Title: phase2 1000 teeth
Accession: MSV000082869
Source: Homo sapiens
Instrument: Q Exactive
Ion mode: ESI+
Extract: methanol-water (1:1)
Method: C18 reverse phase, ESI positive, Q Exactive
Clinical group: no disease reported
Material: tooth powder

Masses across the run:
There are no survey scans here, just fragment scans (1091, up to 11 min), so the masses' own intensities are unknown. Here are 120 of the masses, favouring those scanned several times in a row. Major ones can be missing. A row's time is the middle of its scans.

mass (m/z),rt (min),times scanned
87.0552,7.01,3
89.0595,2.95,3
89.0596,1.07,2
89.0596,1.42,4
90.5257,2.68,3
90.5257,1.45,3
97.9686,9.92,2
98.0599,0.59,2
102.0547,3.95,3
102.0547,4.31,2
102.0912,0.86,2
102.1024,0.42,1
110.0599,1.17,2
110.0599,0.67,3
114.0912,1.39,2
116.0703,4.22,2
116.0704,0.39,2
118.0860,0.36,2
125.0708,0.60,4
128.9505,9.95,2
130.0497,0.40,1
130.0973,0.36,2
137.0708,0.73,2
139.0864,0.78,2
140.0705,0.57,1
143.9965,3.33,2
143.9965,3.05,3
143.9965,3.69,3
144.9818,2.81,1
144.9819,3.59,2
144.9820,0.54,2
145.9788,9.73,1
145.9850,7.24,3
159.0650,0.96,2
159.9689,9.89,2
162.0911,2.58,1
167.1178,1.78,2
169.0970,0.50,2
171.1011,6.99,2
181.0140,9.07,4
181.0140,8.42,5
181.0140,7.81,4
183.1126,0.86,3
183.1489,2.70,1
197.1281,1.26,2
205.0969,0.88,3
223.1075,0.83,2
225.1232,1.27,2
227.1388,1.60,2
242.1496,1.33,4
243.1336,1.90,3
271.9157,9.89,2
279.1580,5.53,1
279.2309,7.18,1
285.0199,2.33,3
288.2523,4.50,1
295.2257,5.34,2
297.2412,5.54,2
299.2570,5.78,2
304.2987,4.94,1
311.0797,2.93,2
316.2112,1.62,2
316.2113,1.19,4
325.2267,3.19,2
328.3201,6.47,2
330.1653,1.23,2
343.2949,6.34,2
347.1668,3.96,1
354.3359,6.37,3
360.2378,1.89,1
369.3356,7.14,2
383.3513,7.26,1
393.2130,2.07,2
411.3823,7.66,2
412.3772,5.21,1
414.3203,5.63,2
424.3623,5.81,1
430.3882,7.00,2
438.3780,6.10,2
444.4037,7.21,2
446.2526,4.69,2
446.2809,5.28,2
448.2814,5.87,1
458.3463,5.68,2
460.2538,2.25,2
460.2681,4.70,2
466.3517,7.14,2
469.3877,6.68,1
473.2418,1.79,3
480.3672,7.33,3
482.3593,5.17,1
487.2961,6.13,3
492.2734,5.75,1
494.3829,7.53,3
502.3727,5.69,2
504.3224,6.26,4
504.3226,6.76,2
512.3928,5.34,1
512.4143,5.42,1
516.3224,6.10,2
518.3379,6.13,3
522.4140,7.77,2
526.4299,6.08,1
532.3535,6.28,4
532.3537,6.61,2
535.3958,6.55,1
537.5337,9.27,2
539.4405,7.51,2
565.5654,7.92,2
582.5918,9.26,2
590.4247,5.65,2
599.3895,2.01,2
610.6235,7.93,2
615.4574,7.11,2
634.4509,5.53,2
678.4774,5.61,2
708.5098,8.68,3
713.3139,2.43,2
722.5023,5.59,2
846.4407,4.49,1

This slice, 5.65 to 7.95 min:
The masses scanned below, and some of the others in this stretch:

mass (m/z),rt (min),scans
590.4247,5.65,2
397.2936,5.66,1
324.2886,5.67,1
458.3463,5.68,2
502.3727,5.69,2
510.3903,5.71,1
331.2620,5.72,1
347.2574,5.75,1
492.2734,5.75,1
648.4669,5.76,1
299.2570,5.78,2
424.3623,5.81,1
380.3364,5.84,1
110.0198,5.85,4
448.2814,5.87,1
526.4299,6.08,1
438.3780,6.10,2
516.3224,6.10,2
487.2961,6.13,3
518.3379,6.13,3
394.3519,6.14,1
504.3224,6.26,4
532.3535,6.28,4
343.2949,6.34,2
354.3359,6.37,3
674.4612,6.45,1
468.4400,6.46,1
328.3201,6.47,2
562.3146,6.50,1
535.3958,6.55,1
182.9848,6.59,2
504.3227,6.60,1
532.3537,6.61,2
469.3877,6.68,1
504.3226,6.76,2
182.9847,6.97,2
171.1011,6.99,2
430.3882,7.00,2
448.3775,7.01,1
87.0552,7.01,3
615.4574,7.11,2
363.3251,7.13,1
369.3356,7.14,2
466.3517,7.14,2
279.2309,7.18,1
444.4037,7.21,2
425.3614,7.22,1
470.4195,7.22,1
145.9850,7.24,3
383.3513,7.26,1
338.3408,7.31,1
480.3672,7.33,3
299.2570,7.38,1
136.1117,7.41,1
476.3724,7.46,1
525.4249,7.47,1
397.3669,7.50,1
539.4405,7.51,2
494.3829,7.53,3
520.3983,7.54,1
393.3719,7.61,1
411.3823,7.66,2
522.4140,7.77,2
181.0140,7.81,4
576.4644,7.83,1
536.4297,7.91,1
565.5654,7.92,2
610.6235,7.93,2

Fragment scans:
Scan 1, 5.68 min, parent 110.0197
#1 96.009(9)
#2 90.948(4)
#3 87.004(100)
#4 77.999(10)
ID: Likely inorganic or metal-containing ion. This scan alone may not settle the call. (p = 0.90)

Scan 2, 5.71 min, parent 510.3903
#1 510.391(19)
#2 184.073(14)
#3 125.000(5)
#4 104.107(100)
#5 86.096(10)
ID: Probably LPC O-18:0, C26H56NO6P, as [M+H]+. (p = 0.76).
Peaks:
  510.391: C26H57NO6P+ (precursor)
  184.073: C5H15NO4P+
  125.000: C2H6O4P+
  104.107: C5H14NO+
  86.096: C5H12N+

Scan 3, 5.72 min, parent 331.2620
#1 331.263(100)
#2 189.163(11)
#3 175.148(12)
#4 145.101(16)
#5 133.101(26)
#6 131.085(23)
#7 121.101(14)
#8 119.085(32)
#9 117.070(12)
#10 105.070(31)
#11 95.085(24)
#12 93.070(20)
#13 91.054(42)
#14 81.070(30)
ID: C22H35O2+; most likely C22H34O2 as [M+H]+. No structure assigned. (p = 0.81). Class: Fatty Acyls.
Peaks:
  331.263: C22H35O2+ (precursor)
  189.163: C14H21+
  175.148: C13H19+
  145.101: C11H13+
  133.101: C10H13+
  131.085: C10H11+
  121.101: C9H13+
  119.085: C9H11+
  117.070: C9H9+
  105.070: C8H9+
  95.085: C7H11+
  93.070: C7H9+
  91.054: C7H7+
  81.070: C6H9+

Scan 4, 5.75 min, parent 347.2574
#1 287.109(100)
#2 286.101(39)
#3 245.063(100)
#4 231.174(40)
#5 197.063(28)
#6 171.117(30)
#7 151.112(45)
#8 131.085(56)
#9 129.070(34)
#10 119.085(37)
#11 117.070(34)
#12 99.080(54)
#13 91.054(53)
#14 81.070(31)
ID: The ion is C22H35O3+. (p = 1.00).
Peaks:
  231.174: C16H23O+
  171.117: C13H15+
  151.112: C10H15O+
  131.085: C10H11+
  129.070: C10H9+
  119.085: C9H11+
  117.070: C9H9+
  99.080: C6H11O+
  91.054: C7H7+
  81.070: C6H9+

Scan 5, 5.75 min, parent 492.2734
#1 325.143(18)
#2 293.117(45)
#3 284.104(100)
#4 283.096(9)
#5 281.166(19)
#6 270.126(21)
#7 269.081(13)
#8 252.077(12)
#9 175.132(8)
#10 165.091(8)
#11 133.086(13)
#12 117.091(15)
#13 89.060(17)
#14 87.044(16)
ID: Small ions: 133.086 C6H13O3+, 117.091 C6H13O2+, 89.060 C4H9O2+, 87.044 C4H7O2+. Commonly read as 89.060 (polyethylene glycol unit), though other structures fit.

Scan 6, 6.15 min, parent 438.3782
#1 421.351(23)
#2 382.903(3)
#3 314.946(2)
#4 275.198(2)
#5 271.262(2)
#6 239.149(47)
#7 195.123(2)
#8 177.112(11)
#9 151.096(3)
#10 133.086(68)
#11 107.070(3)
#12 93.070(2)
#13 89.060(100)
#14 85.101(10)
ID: C23H52NO6+; most likely C23H48O6 as [M+NH4]+. No structure assigned. (p = 0.98). Class: Organooxygen compounds.
Peaks:
  421.351: C23H49O6+ (loss of NH3)
  239.149: C10H23O6+
  85.101: C6H13+

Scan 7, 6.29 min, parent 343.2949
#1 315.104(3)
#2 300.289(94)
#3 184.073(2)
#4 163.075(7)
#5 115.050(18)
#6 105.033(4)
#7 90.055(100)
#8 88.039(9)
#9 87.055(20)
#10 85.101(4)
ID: The ion is C19H39N2O3+. (p = 0.98).
Peaks:
  300.289: C18H38NO2+ (loss of HNCO)
  163.075: C10H11O2+
  115.050: C4H7N2O2+
  105.033: C7H5O+
  90.055: C3H8NO2+
  88.039: C3H6NO2+
  87.055: C3H7N2O+
  85.101: C6H13+

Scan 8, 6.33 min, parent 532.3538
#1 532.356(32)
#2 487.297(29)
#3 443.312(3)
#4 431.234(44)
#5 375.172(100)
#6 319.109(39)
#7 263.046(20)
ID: Ion C31H51NO4P+; neutral C31H50NO4P, RDBE 8; structure open.
Peaks:
  532.356: C31H51NO4P+ (precursor)
  487.297: C29H44O4P+ (loss of C2H7N)
  431.234: C25H36O4P+
  375.172: C21H28O4P+
  319.109: C17H20O4P+
  263.046: C13H12O4P+

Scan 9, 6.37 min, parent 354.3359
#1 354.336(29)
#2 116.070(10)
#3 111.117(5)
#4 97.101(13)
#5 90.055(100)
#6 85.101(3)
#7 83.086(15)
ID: C22H44NO2+; most likely C22H43NO2 as [M+H]+. No structure assigned. (p = 0.96).
Peaks:
  354.336: C22H44NO2+ (precursor)
  116.070: C5H10NO2+
  111.117: C8H15+
  97.101: C7H13+
  90.055: C3H8NO2+
  83.086: C6H11+

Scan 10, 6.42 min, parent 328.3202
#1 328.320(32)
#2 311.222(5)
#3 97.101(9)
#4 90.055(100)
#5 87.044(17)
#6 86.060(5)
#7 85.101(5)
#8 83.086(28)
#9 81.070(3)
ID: C20H42NO2+; most likely C20H41NO2 as [M+H]+. No structure assigned. (p = 0.95). Class: Carboxylic acids and derivatives.
Peaks:
  328.320: C20H42NO2+ (precursor)
  97.101: C7H13+
  90.055: C3H8NO2+
  87.044: C4H7O2+
  86.060: C4H8NO+
  85.101: C6H13+
  83.086: C6H11+

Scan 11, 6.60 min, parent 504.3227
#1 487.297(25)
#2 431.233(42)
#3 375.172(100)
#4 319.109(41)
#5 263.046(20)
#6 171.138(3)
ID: [M+NH4]+ of C29H43O4P; best candidate, uncertain: CC(C)(C)c1cc2c(c(C(C)(C)C)c1)OP(=O)(O)Oc1c(cc(C(C)(C)C)cc1C(C)(C)C)C2. (p = 0.63).
Possible structures for C29H43O4P [M+NH4]+ (probability):
  CC(C)(C)c1cc2c(c(C(C)(C)C)c1)OP(=O)(O)Oc1c(cc(C(C)(C)C)cc1C(C)(C)C)C2: 0.63
  something else: 0.37
Peaks:
  487.297: C29H44O4P+ (loss of NH3)
  431.233: C25H36O4P+ (loss of C4H11N)
  375.172: C21H28O4P+
  319.109: C17H20O4P+
  263.046: C13H12O4P+

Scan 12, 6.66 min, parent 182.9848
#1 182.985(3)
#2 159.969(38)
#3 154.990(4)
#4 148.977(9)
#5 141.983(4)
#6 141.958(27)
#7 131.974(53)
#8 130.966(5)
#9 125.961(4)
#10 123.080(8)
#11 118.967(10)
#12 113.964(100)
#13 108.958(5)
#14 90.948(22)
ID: Likely inorganic or metal-containing ion. (p = 0.80)

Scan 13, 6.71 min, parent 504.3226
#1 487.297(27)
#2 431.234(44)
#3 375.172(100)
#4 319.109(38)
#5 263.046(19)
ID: [M+NH4]+ of C29H43O4P; best candidate, uncertain: CC(C)(C)c1cc2c(c(C(C)(C)C)c1)OP(=O)(O)Oc1c(cc(C(C)(C)C)cc1C(C)(C)C)C2. (p = 0.63).
Possible structures for C29H43O4P [M+NH4]+ (probability):
  CC(C)(C)c1cc2c(c(C(C)(C)C)c1)OP(=O)(O)Oc1c(cc(C(C)(C)C)cc1C(C)(C)C)C2: 0.63
  something else: 0.37
Peaks:
  487.297: C29H44O4P+ (loss of NH3)
  431.234: C25H36O4P+ (loss of C4H11N)
  375.172: C21H28O4P+
  319.109: C17H20O4P+
  263.046: C13H12O4P+

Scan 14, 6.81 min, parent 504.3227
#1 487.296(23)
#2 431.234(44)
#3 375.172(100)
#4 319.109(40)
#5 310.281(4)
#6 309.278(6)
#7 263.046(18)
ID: [M+NH4]+ of C29H43O4P; best candidate, uncertain: CC(C)(C)c1cc2c(c(C(C)(C)C)c1)OP(=O)(O)Oc1c(cc(C(C)(C)C)cc1C(C)(C)C)C2. (p = 0.63).
Possible structures for C29H43O4P [M+NH4]+ (probability):
  CC(C)(C)c1cc2c(c(C(C)(C)C)c1)OP(=O)(O)Oc1c(cc(C(C)(C)C)cc1C(C)(C)C)C2: 0.63
  something else: 0.37
Peaks:
  487.296: C29H44O4P+ (loss of NH3)
  431.234: C25H36O4P+ (loss of C4H11N)
  375.172: C21H28O4P+
  319.109: C17H20O4P+
  263.046: C13H12O4P+

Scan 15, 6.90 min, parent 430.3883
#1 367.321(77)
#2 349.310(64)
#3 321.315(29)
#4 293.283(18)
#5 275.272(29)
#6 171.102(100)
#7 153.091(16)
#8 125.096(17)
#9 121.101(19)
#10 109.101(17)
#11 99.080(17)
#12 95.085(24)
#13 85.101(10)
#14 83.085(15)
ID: C25H52NO4+; most likely C25H48O4 as [M+NH4]+. No structure assigned. (p = 0.78).
Peaks:
  367.321: C23H43O3+
  349.310: C23H41O2+
  321.315: C22H41O+
  171.102: C9H15O3+
  153.091: C9H13O2+
  125.096: C8H13O+
  121.101: C9H13+
  109.101: C8H13+
  99.080: C6H11O+
  95.085: C7H11+
  85.101: C6H13+
  83.085: C6H11+

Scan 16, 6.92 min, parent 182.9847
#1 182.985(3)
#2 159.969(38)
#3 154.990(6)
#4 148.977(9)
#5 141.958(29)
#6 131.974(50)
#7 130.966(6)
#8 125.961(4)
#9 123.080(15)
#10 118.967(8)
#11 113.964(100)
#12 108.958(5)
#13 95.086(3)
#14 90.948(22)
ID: Likely inorganic or metal-containing ion. (p = 0.80)

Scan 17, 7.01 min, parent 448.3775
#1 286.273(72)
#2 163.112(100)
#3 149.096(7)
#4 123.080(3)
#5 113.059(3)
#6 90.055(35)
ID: Ion formula probably C28H50NO3+. (p = 0.83).
Possible structures for C28H46O3 [M+NH4]+ (probability):
  9-oxo-24-methylene-9,11-seco-cholest-5-en-3beta,11-diol, C=C(CCC(C)C1CCC(C2CC=C3CC(O)CCC3(C)C2=O)C1(C)CCO)C(C)C: 0.12
  something else: 0.88
Peaks:
  286.273: C17H36NO2+
  163.112: C11H15O+
  149.096: C10H13O+
  90.055: C3H8NO2+

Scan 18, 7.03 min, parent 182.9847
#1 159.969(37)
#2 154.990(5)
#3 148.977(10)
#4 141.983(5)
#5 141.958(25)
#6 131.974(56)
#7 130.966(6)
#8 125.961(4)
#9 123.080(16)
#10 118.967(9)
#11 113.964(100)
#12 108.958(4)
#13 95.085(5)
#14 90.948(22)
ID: Likely inorganic or metal-containing ion. (p = 0.80)

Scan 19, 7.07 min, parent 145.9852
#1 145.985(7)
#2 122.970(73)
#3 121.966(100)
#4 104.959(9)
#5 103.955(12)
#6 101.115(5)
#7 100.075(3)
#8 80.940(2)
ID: Likely inorganic or metal-containing ion. (p = 0.80)

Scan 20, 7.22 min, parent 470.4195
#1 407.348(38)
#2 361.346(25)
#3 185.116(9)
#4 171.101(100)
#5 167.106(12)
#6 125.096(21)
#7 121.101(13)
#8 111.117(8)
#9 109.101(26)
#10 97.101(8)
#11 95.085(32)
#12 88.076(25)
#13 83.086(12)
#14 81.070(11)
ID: The ion is C28H56NO4+. (p = 0.97).
Peaks:
  361.346: C25H45O+
  185.116: C10H17O3+
  171.101: C9H15O3+
  167.106: C10H15O2+
  125.096: C8H13O+
  121.101: C9H13+
  111.117: C8H15+
  109.101: C8H13+
  97.101: C7H13+
  95.085: C7H11+
  83.086: C6H11+
  81.070: C6H9+

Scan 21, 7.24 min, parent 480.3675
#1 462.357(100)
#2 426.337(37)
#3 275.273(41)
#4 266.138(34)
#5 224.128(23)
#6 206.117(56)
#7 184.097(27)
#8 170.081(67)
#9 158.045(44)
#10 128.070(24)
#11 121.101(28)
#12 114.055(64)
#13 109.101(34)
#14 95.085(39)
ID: C28H50NO5+; most likely C28H49NO5 as [M+H]+. No structure assigned. (p = 0.86).
Peaks:
  462.357: C28H48NO4+ (loss of H2O)
  426.337: C28H44NO2+ (loss of 3 H2O)
  275.273: C20H35+
  266.138: C14H20NO4+
  224.128: C12H18NO3+
  206.117: C12H16NO2+
  184.097: C9H14NO3+
  170.081: C8H12NO3+
  158.045: C6H8NO4+
  128.070: C6H10NO2+
  121.101: C9H13+
  114.055: C5H8NO2+
  109.101: C8H13+
  95.085: C7H11+

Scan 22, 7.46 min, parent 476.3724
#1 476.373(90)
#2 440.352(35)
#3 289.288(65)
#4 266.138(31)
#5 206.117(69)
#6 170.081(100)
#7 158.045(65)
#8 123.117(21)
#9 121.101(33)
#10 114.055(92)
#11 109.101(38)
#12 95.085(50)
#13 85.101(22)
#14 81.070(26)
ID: The ion is C29H50NO4+. (p = 0.99).
Peaks:
  476.373: C29H50NO4+ (precursor)
  440.352: C29H46NO2+ (loss of 2 H2O)
  289.288: C21H37+
  266.138: C14H20NO4+
  206.117: C12H16NO2+
  170.081: C8H12NO3+
  158.045: C6H8NO4+
  123.117: C9H15+
  121.101: C9H13+
  114.055: C5H8NO2+
  109.101: C8H13+
  95.085: C7H11+
  85.101: C6H13+
  81.070: C6H9+

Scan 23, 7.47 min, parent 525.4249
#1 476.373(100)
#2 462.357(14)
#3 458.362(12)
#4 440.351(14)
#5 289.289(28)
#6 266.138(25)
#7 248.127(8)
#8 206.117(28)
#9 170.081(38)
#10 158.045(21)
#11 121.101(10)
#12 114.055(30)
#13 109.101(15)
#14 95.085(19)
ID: C30H57N2O5+; most likely C30H53NO5 as [M+NH4]+. No structure assigned. (p = 0.99).
Peaks:
  476.373: C29H50NO4+
  462.357: C28H48NO4+
  458.362: C29H48NO3+
  440.351: C29H46NO2+
  289.289: C21H37+
  266.138: C14H20NO4+
  248.127: C14H18NO3+
  206.117: C12H16NO2+
  170.081: C8H12NO3+
  158.045: C6H8NO4+
  121.101: C9H13+
  114.055: C5H8NO2+
  109.101: C8H13+
  95.085: C7H11+

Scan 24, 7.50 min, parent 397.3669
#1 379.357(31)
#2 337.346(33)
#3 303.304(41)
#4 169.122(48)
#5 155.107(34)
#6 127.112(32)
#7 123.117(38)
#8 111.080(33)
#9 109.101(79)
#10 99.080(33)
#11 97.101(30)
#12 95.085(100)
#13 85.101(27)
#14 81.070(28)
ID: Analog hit: FA 22:1 | [M+H]+ | delta +58.0419 | +C3H6O. Ion C25H49O3+, neutral C25H48O3. The formula is firmer than the structure.
Peaks:
  379.357: C25H47O2+ (loss of H2O)
  303.304: C22H39+
  169.122: C10H17O2+
  155.107: C9H15O2+
  127.112: C8H15O+
  123.117: C9H15+
  111.080: C7H11O+
  109.101: C8H13+
  99.080: C6H11O+
  97.101: C7H13+
  95.085: C7H11+
  85.101: C6H13+
  81.070: C6H9+

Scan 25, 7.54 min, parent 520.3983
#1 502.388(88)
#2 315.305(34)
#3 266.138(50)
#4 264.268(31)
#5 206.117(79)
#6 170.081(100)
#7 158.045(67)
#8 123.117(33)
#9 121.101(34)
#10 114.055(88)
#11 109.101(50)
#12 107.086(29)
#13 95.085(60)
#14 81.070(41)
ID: The ion is C31H54NO5+. (p = 0.99).
Peaks:
  502.388: C31H52NO4+ (loss of H2O)
  315.305: C23H39+
  266.138: C14H20NO4+
  264.268: C18H34N+
  206.117: C12H16NO2+
  170.081: C8H12NO3+
  158.045: C6H8NO4+
  123.117: C9H15+
  121.101: C9H13+
  114.055: C5H8NO2+
  109.101: C8H13+
  107.086: C8H11+
  95.085: C7H11+
  81.070: C6H9+

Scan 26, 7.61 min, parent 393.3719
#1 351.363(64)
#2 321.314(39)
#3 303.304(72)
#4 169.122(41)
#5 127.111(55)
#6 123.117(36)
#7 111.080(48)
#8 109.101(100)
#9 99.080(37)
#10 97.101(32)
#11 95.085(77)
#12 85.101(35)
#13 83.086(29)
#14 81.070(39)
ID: The ion is C26H49O2+. (p = 0.99).
Peaks:
  351.363: C24H47O+ (loss of C2H2O)
  321.314: C22H41O+ (loss of C4H8O)
  303.304: C22H39+ (loss of C4H10O2)
  169.122: C10H17O2+
  127.111: C8H15O+
  123.117: C9H15+
  111.080: C7H11O+
  109.101: C8H13+
  99.080: C6H11O+
  97.101: C7H13+
  95.085: C7H11+
  85.101: C6H13+
  83.086: C6H11+
  81.070: C6H9+

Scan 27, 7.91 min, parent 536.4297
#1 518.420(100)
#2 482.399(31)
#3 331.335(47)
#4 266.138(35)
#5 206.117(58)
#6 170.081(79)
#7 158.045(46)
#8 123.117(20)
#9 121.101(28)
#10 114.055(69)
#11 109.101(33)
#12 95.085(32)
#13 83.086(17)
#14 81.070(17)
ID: C32H58NO5+; most likely C32H57NO5 as [M+H]+. No structure assigned. (p = 0.75).
Peaks:
  518.420: C32H56NO4+ (loss of H2O)
  482.399: C32H52NO2+ (loss of 3 H2O)
  331.335: C24H43+
  266.138: C14H20NO4+
  206.117: C12H16NO2+
  170.081: C8H12NO3+
  158.045: C6H8NO4+
  123.117: C9H15+
  121.101: C9H13+
  114.055: C5H8NO2+
  109.101: C8H13+
  95.085: C7H11+
  83.086: C6H11+
  81.070: C6H9+

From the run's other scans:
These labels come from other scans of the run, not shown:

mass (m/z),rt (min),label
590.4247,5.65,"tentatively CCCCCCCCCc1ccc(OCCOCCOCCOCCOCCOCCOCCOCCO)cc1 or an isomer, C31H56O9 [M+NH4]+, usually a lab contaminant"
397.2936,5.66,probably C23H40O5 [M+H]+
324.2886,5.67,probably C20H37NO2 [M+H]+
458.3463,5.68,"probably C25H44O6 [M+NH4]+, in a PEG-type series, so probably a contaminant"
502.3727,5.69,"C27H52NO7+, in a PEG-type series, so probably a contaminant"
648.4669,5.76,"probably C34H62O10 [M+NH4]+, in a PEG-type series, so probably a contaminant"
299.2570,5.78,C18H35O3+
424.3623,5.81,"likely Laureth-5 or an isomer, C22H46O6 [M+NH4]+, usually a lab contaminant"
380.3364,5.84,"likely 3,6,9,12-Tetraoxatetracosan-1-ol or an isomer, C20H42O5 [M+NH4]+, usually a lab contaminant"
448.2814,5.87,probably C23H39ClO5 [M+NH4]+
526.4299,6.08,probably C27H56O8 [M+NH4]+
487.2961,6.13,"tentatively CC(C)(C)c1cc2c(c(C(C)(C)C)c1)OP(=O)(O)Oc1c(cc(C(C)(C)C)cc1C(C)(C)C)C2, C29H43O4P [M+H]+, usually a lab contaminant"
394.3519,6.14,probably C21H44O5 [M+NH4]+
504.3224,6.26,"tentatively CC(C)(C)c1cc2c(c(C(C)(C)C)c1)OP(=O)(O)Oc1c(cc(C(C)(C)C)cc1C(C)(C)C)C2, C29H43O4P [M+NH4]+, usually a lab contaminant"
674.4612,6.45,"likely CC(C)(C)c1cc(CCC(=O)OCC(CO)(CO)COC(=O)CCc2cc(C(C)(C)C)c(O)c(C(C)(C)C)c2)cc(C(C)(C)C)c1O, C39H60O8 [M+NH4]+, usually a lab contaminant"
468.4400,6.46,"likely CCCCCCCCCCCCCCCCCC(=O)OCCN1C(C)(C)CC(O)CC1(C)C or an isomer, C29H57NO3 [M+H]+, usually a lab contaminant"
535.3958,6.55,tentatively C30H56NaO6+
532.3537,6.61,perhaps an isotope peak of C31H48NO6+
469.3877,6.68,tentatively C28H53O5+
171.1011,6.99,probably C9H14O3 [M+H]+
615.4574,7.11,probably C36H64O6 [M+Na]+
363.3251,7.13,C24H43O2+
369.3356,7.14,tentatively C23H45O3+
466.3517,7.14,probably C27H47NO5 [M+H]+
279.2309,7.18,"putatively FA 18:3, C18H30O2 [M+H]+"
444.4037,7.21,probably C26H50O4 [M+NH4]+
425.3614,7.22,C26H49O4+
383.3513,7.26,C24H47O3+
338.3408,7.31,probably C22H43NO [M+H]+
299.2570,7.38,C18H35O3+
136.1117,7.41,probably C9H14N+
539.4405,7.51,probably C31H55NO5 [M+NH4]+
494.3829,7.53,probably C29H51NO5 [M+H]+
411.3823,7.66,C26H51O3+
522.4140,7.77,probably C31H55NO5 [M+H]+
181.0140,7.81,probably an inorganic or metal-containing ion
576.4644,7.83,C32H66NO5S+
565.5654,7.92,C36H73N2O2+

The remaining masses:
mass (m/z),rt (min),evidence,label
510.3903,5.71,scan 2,"likely LPC O-18:0, C26H56NO6P [M+H]+"
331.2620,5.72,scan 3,probably C22H34O2 [M+H]+
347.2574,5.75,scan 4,C22H35O3+
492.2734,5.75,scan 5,unassigned
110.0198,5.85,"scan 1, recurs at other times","probably an inorganic or metal-containing ion (perhaps background, or a peak's tail)"
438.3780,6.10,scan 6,probably C23H48O6 [M+NH4]+
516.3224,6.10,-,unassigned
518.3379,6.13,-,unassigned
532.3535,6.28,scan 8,C31H51NO4P+
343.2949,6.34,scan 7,C19H39N2O3+
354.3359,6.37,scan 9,probably C22H43NO2 [M+H]+
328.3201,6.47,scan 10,probably C20H41NO2 [M+H]+
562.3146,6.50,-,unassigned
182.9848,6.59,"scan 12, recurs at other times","probably an inorganic or metal-containing ion (perhaps background, or a peak's tail)"
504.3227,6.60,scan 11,"tentatively CC(C)(C)c1cc2c(c(C(C)(C)C)c1)OP(=O)(O)Oc1c(cc(C(C)(C)C)cc1C(C)(C)C)C2, C29H43O4P [M+NH4]+, usually a lab contaminant"
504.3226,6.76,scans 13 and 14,"tentatively CC(C)(C)c1cc2c(c(C(C)(C)C)c1)OP(=O)(O)Oc1c(cc(C(C)(C)C)cc1C(C)(C)C)C2, C29H43O4P [M+NH4]+, usually a lab contaminant"
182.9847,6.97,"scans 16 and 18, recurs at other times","probably an inorganic or metal-containing ion (perhaps background, or a peak's tail)"
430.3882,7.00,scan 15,probably C25H48O4 [M+NH4]+
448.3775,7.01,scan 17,tentatively C28H50NO3+
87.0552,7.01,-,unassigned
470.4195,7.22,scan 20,C28H56NO4+
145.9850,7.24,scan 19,probably an inorganic or metal-containing ion
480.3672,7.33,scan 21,probably C28H49NO5 [M+H]+
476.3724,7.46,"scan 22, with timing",probably [M+H-H2O]+ of the molecule that gives 494.3829 (C29H51NO5)
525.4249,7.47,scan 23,probably C30H53NO5 [M+NH4]+
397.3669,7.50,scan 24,probably C25H48O3 [M+H]+
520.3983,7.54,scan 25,C31H54NO5+
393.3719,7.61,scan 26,C26H49O2+
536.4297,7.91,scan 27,probably C32H57NO5 [M+H]+
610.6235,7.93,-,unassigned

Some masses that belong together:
- At 7.53 min, 2 masses probably come from one molecule, C29H51NO5: 494.3829 [M+H]+ and 476.3724 [M+H-H2O]+.